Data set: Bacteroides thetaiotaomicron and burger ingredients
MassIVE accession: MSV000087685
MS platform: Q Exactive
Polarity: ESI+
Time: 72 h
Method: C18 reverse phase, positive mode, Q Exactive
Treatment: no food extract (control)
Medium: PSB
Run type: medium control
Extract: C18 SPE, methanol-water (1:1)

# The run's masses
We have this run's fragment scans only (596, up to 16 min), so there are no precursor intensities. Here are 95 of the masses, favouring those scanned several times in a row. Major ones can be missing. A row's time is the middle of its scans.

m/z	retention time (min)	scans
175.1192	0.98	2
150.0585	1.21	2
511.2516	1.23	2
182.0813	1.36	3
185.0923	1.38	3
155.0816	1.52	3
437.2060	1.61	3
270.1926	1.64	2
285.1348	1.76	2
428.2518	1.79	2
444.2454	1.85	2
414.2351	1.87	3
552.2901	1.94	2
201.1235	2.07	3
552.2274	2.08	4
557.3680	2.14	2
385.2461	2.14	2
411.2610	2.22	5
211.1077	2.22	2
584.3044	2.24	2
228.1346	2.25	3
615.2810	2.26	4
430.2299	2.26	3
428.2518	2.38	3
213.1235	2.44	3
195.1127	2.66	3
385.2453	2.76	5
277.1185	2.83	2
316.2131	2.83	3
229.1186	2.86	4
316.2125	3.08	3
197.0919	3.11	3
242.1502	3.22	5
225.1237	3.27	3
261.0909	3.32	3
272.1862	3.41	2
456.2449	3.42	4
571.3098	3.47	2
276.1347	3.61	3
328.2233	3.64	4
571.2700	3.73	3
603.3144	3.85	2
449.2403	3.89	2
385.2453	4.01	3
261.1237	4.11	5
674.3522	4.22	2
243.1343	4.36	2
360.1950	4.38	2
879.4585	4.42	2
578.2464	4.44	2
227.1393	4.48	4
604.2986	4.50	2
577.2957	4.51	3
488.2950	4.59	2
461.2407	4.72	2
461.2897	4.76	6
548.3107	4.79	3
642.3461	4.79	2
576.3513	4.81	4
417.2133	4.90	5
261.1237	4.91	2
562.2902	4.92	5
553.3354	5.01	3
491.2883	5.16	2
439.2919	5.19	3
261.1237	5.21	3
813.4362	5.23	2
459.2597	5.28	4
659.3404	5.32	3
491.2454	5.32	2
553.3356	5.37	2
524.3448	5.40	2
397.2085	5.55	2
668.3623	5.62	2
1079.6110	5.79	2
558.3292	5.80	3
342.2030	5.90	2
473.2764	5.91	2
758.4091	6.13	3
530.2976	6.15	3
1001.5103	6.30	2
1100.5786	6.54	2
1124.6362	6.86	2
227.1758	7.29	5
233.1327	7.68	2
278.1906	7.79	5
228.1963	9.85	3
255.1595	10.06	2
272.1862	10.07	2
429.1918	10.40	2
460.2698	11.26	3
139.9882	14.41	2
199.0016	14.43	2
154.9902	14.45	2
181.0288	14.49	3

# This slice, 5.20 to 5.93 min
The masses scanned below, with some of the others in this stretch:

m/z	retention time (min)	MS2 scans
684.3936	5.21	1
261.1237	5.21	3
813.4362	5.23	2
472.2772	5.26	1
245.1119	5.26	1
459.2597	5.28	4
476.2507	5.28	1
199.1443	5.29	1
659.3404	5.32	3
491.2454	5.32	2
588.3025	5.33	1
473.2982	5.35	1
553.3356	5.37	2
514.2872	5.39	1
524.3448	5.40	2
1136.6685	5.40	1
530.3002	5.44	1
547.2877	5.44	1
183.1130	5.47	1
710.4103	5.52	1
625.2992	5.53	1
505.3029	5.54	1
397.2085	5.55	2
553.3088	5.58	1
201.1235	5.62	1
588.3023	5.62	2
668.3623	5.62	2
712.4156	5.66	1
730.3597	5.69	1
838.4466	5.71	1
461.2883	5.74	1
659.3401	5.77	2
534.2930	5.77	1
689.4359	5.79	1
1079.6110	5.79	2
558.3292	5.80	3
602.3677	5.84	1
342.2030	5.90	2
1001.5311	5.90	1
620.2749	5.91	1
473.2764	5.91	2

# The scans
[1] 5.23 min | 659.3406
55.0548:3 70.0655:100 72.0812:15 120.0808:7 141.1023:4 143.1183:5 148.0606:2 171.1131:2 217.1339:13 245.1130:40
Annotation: [M+H]+ of C32H46N6O9; probably CC(NC(=O)C(N)C(C)C)C(=O)N1CCCC1C(=O)NC(Cc1ccccc1)C(=O)N1CCCC1C(=O)NC(CCC(=O)O)C(=O)O or a near isomer. Class: Carboxylic acids and derivatives.
Annotated peaks: m/z 245.1130 C10H17N2O5+; m/z 217.1339 C13H17N2O+; m/z 143.1183 C7H15N2O+; m/z 141.1023 C7H13N2O+; m/z 120.0808 C8H10N+; m/z 72.0812 C4H10N+; m/z 70.0655 C4H8N+

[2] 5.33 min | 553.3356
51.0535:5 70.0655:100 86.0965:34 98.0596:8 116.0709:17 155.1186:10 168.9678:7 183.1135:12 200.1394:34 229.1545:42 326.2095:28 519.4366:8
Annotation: Tentatively CCC(C)C(NC(=O)C(N)CC(N)=O)C(=O)N1CCCC1C(=O)N1CCCC1C(=O)NC(CC(C)C)C(=O)O or a related isomer (C26H44N6O7, [M+H]+). Class: Polypeptides. A better scan would help confirm this.
Annotated peaks: m/z 229.1545 C11H21N2O3+; m/z 200.1394 C9H18N3O2+; m/z 183.1135 C9H15N2O2+; m/z 155.1186 C8H15N2O+; m/z 116.0709 C5H10NO2+; m/z 98.0596 C5H8NO+; m/z 86.0965 C5H12N+; m/z 70.0655 C4H8N+

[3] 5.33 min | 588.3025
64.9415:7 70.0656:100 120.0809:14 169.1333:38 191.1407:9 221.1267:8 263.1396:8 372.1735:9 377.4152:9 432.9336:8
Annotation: Tentatively CC(C)C(NC(=O)C1CCCN1)C(=O)NC(CCC(=O)O)C(=O)N1CCCC1C(=O)NC(Cc1ccccc1)C(=O)O or a related isomer (C29H41N5O8, [M+H]+).
Annotated peaks: m/z 263.1396 C14H19N2O3+; m/z 169.1333 C9H17N2O+; m/z 120.0809 C8H10N+; m/z 70.0656 C4H8N+
Chance of each structure for C29H41N5O8 [M+H]+: CC(C)C(NC(=O)C1CCCN1)C(=O)NC(CCC(=O)O)C(=O)N1CCCC1C(=O)NC(Cc1ccccc1)C(=O)O, p=39%; CC(C)C(N)C(=O)N1CCCC1C(=O)NC(CCC(=O)O)C(=O)N1CCCC1C(=O)NC(Cc1ccccc1)C(=O)O (in silico), p=6%; other, p=55%

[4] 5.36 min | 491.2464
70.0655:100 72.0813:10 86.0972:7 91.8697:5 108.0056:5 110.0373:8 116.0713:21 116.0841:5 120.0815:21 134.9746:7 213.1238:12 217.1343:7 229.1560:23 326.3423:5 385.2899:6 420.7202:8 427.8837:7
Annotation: By mass alone: 116.0713 C5H10NO2+, 72.0813 C4H10N+, 70.0655 C4H8N+.

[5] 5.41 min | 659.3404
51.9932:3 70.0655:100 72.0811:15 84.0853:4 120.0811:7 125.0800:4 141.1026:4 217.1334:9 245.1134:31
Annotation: [M+H]+ of C32H46N6O9; probably CC(NC(=O)C(N)C(C)C)C(=O)N1CCCC1C(=O)NC(Cc1ccccc1)C(=O)N1CCCC1C(=O)NC(CCC(=O)O)C(=O)O or a near isomer. Class: Carboxylic acids and derivatives.
Annotated peaks: m/z 245.1134 C10H17N2O5+; m/z 217.1334 C13H17N2O+; m/z 120.0811 C8H10N+; m/z 72.0811 C4H10N+; m/z 70.0655 C4H8N+

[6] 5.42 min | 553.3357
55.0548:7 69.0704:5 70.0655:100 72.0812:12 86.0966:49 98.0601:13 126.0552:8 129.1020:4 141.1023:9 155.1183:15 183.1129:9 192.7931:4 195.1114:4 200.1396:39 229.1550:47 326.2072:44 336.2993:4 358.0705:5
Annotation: Tentatively CCC(C)C(NC(=O)C(N)CC(N)=O)C(=O)N1CCCC1C(=O)N1CCCC1C(=O)NC(CC(C)C)C(=O)O or a related isomer (C26H44N6O7, [M+H]+). Class: Polypeptides. A better scan would help confirm this.
Annotated peaks: m/z 326.2072 C16H28N3O4+; m/z 229.1550 C11H21N2O3+; m/z 200.1396 C9H18N3O2+; m/z 183.1129 C9H15N2O2+; m/z 155.1183 C8H15N2O+; m/z 141.1023 C7H13N2O+; m/z 126.0552 C6H8NO2+; m/z 98.0601 C5H8NO+; m/z 86.0966 C5H12N+; m/z 72.0812 C4H10N+; m/z 70.0655 C4H8N+; m/z 69.0704 C5H9+; m/z 55.0548 C4H7+
Chance of each structure for C26H44N6O7 [M+H]+: CCC(C)C(NC(=O)C(N)CC(N)=O)C(=O)N1CCCC1C(=O)N1CCCC1C(=O)NC(CC(C)C)C(=O)O, p=28%; CCC(C)C(NC(=O)C1CCCN1C(=O)C1CCCN1C(=O)C(NC(=O)C(N)CC(N)=O)C(C)CC)C(=O)O (in silico), p=8%; other, p=64%

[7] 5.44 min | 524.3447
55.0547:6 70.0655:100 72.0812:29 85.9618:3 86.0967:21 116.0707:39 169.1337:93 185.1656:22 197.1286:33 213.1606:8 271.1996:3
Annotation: Tentatively CC(C)CC(NC(=O)C(N)C(C)C)C(=O)N1CCCC1C(=O)NC(C(=O)N1CCCC1C(=O)O)C(C)C or a related isomer (C26H45N5O6, [M+H]+). Class: Polypeptides.
Annotated peaks: m/z 213.1606 C11H21N2O2+; m/z 197.1286 C10H17N2O2+; m/z 185.1656 C10H21N2O+; m/z 169.1337 C9H17N2O+; m/z 116.0707 C5H10NO2+; m/z 86.0967 C5H12N+; m/z 72.0812 C4H10N+; m/z 70.0655 C4H8N+; m/z 55.0547 C4H7+

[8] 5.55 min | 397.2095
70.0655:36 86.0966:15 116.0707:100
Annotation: C18H29N4O6+; most likely C18H28N4O6 as [M+H]+. No structure assigned. Class: Polypeptides.
Annotated peaks: m/z 116.0707 C5H10NO2+; m/z 86.0966 C5H12N+; m/z 70.0655 C4H8N+
Chance of each structure for C18H28N4O6 [M+H]+: CC(C)CC(NC(=O)CNC(=O)C1CCC(=O)N1)C(=O)N1CCCC1C(=O)O (in silico), p=14%; CCC(C)C(NC(=O)CNC(=O)C1CCC(=O)N1)C(=O)N1CCCC1C(=O)O (in silico), p=6%; other, p=80%

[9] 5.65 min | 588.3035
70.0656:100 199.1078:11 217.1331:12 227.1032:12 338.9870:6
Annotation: C29H42N5O8+; most likely C29H41N5O8 as [M+H]+. No structure assigned. Class: Polypeptides. A better scan would help confirm this.
Annotated peaks: m/z 227.1032 C10H15N2O4+; m/z 217.1331 C13H17N2O+; m/z 199.1078 C9H15N2O3+; m/z 70.0656 C4H8N+
Chance of each structure for C29H41N5O8 [M+H]+: CC(C)C(NC(=O)C(CCC(=O)O)NC(=O)C1CCCN1C(=O)C(Cc1ccccc1)NC(=O)C1CCCN1)C(=O)O (in silico), p=14%; CC(C)C(NC(=O)C(CCC(=O)O)NC(=O)C1CCCN1C(=O)C1CCCN1C(=O)C(N)Cc1ccccc1)C(=O)O (in silico), p=4%; other, p=82%

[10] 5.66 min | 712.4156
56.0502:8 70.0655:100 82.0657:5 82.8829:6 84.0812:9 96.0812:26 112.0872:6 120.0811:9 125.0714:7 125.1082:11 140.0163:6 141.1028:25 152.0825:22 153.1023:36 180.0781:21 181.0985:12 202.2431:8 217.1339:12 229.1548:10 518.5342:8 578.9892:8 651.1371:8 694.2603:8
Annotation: Best ion formula, uncertain: C33H56N7O10+. The selected precursor is its M+2 isotope peak.

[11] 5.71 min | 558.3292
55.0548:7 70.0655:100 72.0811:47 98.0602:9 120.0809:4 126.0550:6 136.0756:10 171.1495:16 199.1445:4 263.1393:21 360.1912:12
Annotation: [M+H]+ of C29H43N5O6; probably CC(C)C(N)C(=O)NC(C(=O)N1CCCC1C(=O)N1CCCC1C(=O)NC(Cc1ccccc1)C(=O)O)C(C)C or a near isomer. Class: Polypeptides.
Annotated peaks: m/z 360.1912 C19H26N3O4+ (C10H18N2O2 lost); m/z 263.1393 C14H19N2O3+; m/z 199.1445 C10H19N2O2+; m/z 171.1495 C9H19N2O+; m/z 136.0756 C8H10NO+; m/z 126.0550 C6H8NO2+; m/z 98.0602 C5H8NO+; m/z 72.0811 C4H10N+; m/z 70.0655 C4H8N+; m/z 55.0548 C4H7+

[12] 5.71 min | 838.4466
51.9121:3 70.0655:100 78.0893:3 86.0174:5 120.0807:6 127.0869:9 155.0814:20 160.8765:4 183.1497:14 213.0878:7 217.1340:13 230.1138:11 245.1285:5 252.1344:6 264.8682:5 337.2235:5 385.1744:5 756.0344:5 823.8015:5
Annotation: Tentatively CCC(C)C(NC(=O)C1CCCN1C(=O)CNC(=O)C1CCCN1C(=O)C(Cc1ccccc1)NC(=O)C1CCCN1)C(=O)N1CCCC1C(=O)NC(CC(N)=O)C(=O)O or a related isomer (C41H59N9O10, [M+H]+). Class: Peptidomimetics.
Annotated peaks: m/z 385.1744 C17H21N8O3+; m/z 252.1344 C12H18N3O3+; m/z 245.1285 C14H17N2O2+; m/z 230.1138 C9H16N3O4+; m/z 217.1340 C13H17N2O+; m/z 183.1497 C10H19N2O+; m/z 155.0814 C7H11N2O2+; m/z 127.0869 C6H11N2O+; m/z 120.0807 C8H10N+; m/z 70.0655 C4H8N+
Chance of each structure for C41H59N9O10 [M+H]+: CCC(C)C(NC(=O)C1CCCN1C(=O)CNC(=O)C1CCCN1C(=O)C(Cc1ccccc1)NC(=O)C1CCCN1)C(=O)N1CCCC1C(=O)NC(CC(N)=O)C(=O)O, p=42%; CC(C)CC(NC(=O)C1CCCN1C(=O)CNC(=O)C1CCCN1C(=O)C(Cc1ccccc1)NC(=O)C1CCCN1)C(=O)N1CCCC1C(=O)NC(CC(N)=O)C(=O)O (in silico), p=3%; other, p=55%

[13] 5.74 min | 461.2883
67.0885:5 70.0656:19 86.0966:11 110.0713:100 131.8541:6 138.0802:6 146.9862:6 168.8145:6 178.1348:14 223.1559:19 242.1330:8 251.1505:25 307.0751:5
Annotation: By mass alone: 110.0713 C5H8N3+, 86.0966 C5H12N+, 70.0656 C4H8N+.

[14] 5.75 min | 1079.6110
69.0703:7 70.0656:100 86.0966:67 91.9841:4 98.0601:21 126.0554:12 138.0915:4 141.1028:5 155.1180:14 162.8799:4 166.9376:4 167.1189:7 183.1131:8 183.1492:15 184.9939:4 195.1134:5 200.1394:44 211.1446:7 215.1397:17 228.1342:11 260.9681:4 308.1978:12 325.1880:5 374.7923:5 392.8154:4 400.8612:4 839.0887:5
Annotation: Tentatively CCC(C)C(NC(=O)C(N)CC(N)=O)C(=O)N1CCCC1C(=O)N1CCCC1C(=O)NC(CC(C)C)C(=O)NC(C(=O)NC(CCC(N)=O)C(=O)NC(C(=O)N1CCCC1C(=O)NC(C(=O)O)C(C)C)C(C)O)C(C)O or a related isomer (C49H82N12O15, [M+H]+).
Annotated peaks: m/z 308.1978 C16H26N3O3+; m/z 228.1342 C10H18N3O3+; m/z 215.1397 C10H19N2O3+; m/z 211.1446 C11H19N2O2+; m/z 200.1394 C9H18N3O2+; m/z 195.1134 C10H15N2O2+; m/z 183.1492 C10H19N2O+; m/z 183.1131 C9H15N2O2+; m/z 167.1189 C9H15N2O+; m/z 155.1180 C8H15N2O+; m/z 141.1028 C7H13N2O+; m/z 138.0915 C8H12NO+; m/z 126.0554 C6H8NO2+; m/z 98.0601 C5H8NO+; m/z 86.0966 C5H12N+; m/z 70.0656 C4H8N+; m/z 69.0703 C5H9+
Chance of each structure for C49H82N12O15 [M+H]+: CCC(C)C(NC(=O)C(N)CC(N)=O)C(=O)N1CCCC1C(=O)N1CCCC1C(=O)NC(CC(C)C)C(=O)NC(C(=O)NC(CCC(N)=O)C(=O)NC(C(=O)N1CCCC1C(=O)NC(C(=O)O)C(C)C)C(C)O)C(C)O, p=25%; other, p=75%

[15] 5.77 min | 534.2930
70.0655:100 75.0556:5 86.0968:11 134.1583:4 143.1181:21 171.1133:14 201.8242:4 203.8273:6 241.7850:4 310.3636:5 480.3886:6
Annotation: C26H40N5O7+; most likely C26H39N5O7 as [M+H]+. No structure assigned. Class: Polypeptides. A better scan would help confirm this.
Annotated peaks: m/z 171.1133 C8H15N2O2+; m/z 143.1181 C7H15N2O+; m/z 86.0968 C5H12N+; m/z 75.0556 C2H7N2O+; m/z 70.0655 C4H8N+

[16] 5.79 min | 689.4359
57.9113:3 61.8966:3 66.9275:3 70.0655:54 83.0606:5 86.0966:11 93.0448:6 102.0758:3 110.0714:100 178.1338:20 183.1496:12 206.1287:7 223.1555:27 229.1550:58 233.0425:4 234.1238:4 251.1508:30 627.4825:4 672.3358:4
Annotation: C34H57N8O7+; most likely C34H56N8O7 as [M+H]+. No structure assigned. A better scan would help confirm this.
Annotated peaks: m/z 251.1508 C12H19N4O2+; m/z 229.1550 C11H21N2O3+; m/z 223.1555 C11H19N4O+; m/z 206.1287 C11H16N3O+; m/z 183.1496 C10H19N2O+; m/z 178.1338 C10H16N3+; m/z 110.0714 C5H8N3+; m/z 93.0448 C5H5N2+; m/z 86.0966 C5H12N+; m/z 83.0606 C4H7N2+; m/z 70.0655 C4H8N+
Chance of each structure for C34H56N8O7 [M+H]+: CC(C)CC(NC(=O)C1CCCN1C(=O)C(CC(C)C)NC(=O)C1CCCN1C(=O)C(CC(C)C)NC(=O)C(N)Cc1cnc[nH]1)C(=O)O, p=25%; CC(C)CC(N)C(=O)NC(Cc1cnc[nH]1)C(=O)NC(CC(C)C)C(=O)N1CCCC1C(=O)NC(CC(C)C)C(=O)N1CCCC1C(=O)O, p=3%; other, p=72%

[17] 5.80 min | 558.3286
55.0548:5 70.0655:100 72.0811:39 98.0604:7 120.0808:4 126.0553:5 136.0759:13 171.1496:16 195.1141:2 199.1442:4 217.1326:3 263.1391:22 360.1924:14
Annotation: [M+H]+ of C29H43N5O6; probably CC(C)C(N)C(=O)NC(C(=O)N1CCCC1C(=O)N1CCCC1C(=O)NC(Cc1ccccc1)C(=O)O)C(C)C or a near isomer. Class: Polypeptides.
Annotated peaks: m/z 360.1924 C19H26N3O4+ (C10H18N2O2 lost); m/z 263.1391 C14H19N2O3+; m/z 171.1496 C9H19N2O+; m/z 136.0759 C8H10NO+; m/z 126.0553 C6H8NO2+; m/z 98.0604 C5H8NO+; m/z 72.0811 C4H10N+; m/z 70.0655 C4H8N+; m/z 55.0548 C4H7+

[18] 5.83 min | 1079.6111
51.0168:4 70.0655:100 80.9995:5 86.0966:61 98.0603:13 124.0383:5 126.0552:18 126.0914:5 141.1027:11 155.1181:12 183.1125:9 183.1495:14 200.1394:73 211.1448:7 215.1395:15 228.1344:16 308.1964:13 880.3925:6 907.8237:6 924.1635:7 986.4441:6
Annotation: Tentatively CCC(C)C(NC(=O)C(N)CC(N)=O)C(=O)N1CCCC1C(=O)N1CCCC1C(=O)NC(CC(C)C)C(=O)NC(C(=O)NC(CCC(N)=O)C(=O)NC(C(=O)N1CCCC1C(=O)NC(C(=O)O)C(C)C)C(C)O)C(C)O or a related isomer (C49H82N12O15, [M+H]+).
Annotated peaks: m/z 308.1964 C16H26N3O3+; m/z 228.1344 C10H18N3O3+; m/z 215.1395 C10H19N2O3+; m/z 211.1448 C11H19N2O2+; m/z 200.1394 C9H18N3O2+; m/z 183.1495 C10H19N2O+; m/z 183.1125 C9H15N2O2+; m/z 155.1181 C8H15N2O+; m/z 141.1027 C7H13N2O+; m/z 126.0914 C7H12NO+; m/z 126.0552 C6H8NO2+; m/z 98.0603 C5H8NO+; m/z 86.0966 C5H12N+; m/z 70.0655 C4H8N+
Chance of each structure for C49H82N12O15 [M+H]+: CCC(C)C(NC(=O)C(N)CC(N)=O)C(=O)N1CCCC1C(=O)N1CCCC1C(=O)NC(CC(C)C)C(=O)NC(C(=O)NC(CCC(N)=O)C(=O)NC(C(=O)N1CCCC1C(=O)NC(C(=O)O)C(C)C)C(C)O)C(C)O, p=25%; other, p=75%

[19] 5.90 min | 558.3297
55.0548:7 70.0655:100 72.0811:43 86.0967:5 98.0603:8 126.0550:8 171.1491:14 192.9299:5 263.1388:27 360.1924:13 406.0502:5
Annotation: [M+H]+ of C29H43N5O6; probably CC(C)C(N)C(=O)NC(C(=O)N1CCCC1C(=O)N1CCCC1C(=O)NC(Cc1ccccc1)C(=O)O)C(C)C or a near isomer. Class: Polypeptides.
Annotated peaks: m/z 360.1924 C19H26N3O4+ (C10H18N2O2 lost); m/z 263.1388 C14H19N2O3+; m/z 171.1491 C9H19N2O+; m/z 126.0550 C6H8NO2+; m/z 98.0603 C5H8NO+; m/z 86.0967 C5H12N+; m/z 72.0811 C4H10N+; m/z 70.0655 C4H8N+; m/z 55.0548 C4H7+

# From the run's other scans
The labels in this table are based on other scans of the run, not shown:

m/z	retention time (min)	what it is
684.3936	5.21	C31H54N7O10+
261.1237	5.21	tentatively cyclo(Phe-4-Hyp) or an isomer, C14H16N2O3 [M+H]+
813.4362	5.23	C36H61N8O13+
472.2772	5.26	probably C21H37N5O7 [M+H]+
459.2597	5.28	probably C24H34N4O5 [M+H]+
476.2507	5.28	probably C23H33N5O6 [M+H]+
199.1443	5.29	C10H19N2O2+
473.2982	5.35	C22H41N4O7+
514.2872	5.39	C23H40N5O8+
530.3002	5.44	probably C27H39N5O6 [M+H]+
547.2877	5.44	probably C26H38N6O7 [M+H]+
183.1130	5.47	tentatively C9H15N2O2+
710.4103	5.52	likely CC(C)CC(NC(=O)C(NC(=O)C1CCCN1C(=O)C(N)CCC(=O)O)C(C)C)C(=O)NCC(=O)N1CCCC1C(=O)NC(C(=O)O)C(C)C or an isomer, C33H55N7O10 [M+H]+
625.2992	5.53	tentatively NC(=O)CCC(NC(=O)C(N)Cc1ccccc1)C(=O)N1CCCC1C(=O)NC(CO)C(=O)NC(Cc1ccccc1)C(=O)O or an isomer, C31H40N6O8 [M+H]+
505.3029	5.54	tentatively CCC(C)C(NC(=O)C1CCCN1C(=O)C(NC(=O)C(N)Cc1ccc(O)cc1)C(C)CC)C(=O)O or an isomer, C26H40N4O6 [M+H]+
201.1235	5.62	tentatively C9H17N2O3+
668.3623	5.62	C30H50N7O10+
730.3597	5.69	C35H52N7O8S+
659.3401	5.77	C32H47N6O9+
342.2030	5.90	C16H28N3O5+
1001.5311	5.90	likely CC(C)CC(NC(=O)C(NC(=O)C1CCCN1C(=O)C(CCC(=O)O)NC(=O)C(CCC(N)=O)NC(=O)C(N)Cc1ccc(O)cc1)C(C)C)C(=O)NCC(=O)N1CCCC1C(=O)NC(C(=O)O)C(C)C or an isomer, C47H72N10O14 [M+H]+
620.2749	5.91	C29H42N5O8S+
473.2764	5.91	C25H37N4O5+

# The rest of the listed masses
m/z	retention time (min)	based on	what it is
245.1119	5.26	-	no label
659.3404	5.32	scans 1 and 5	likely CC(NC(=O)C(N)C(C)C)C(=O)N1CCCC1C(=O)NC(Cc1ccccc1)C(=O)N1CCCC1C(=O)NC(CCC(=O)O)C(=O)O or an isomer, C32H46N6O9 [M+H]+
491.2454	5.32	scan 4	no label
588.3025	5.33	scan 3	tentatively CC(C)C(NC(=O)C1CCCN1)C(=O)NC(CCC(=O)O)C(=O)N1CCCC1C(=O)NC(Cc1ccccc1)C(=O)O or an isomer, C29H41N5O8 [M+H]+
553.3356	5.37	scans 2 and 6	tentatively CCC(C)C(NC(=O)C(N)CC(N)=O)C(=O)N1CCCC1C(=O)N1CCCC1C(=O)NC(CC(C)C)C(=O)O or an isomer, C26H44N6O7 [M+H]+
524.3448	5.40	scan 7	tentatively CC(C)CC(NC(=O)C(N)C(C)C)C(=O)N1CCCC1C(=O)NC(C(=O)N1CCCC1C(=O)O)C(C)C or an isomer, C26H45N5O6 [M+H]+
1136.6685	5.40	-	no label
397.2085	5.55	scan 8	probably C18H28N4O6 [M+H]+
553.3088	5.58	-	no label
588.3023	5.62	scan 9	probably C29H41N5O8 [M+H]+
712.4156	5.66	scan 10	perhaps an isotope peak of C33H56N7O10+
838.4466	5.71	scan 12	tentatively CCC(C)C(NC(=O)C1CCCN1C(=O)CNC(=O)C1CCCN1C(=O)C(Cc1ccccc1)NC(=O)C1CCCN1)C(=O)N1CCCC1C(=O)NC(CC(N)=O)C(=O)O or an isomer, C41H59N9O10 [M+H]+
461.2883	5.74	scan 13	no label
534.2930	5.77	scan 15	probably C26H39N5O7 [M+H]+
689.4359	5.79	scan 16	probably C34H56N8O7 [M+H]+
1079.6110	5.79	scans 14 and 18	tentatively CCC(C)C(NC(=O)C(N)CC(N)=O)C(=O)N1CCCC1C(=O)N1CCCC1C(=O)NC(CC(C)C)C(=O)NC(C(=O)NC(CCC(N)=O)C(=O)NC(C(=O)N1CCCC1C(=O)NC(C(=O)O)C(C)C)C(C)O)C(C)O or an isomer, C49H82N12O15 [M+H]+
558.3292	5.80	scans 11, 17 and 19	likely CC(C)C(N)C(=O)NC(C(=O)N1CCCC1C(=O)N1CCCC1C(=O)NC(Cc1ccccc1)C(=O)O)C(C)C or an isomer, C29H43N5O6 [M+H]+
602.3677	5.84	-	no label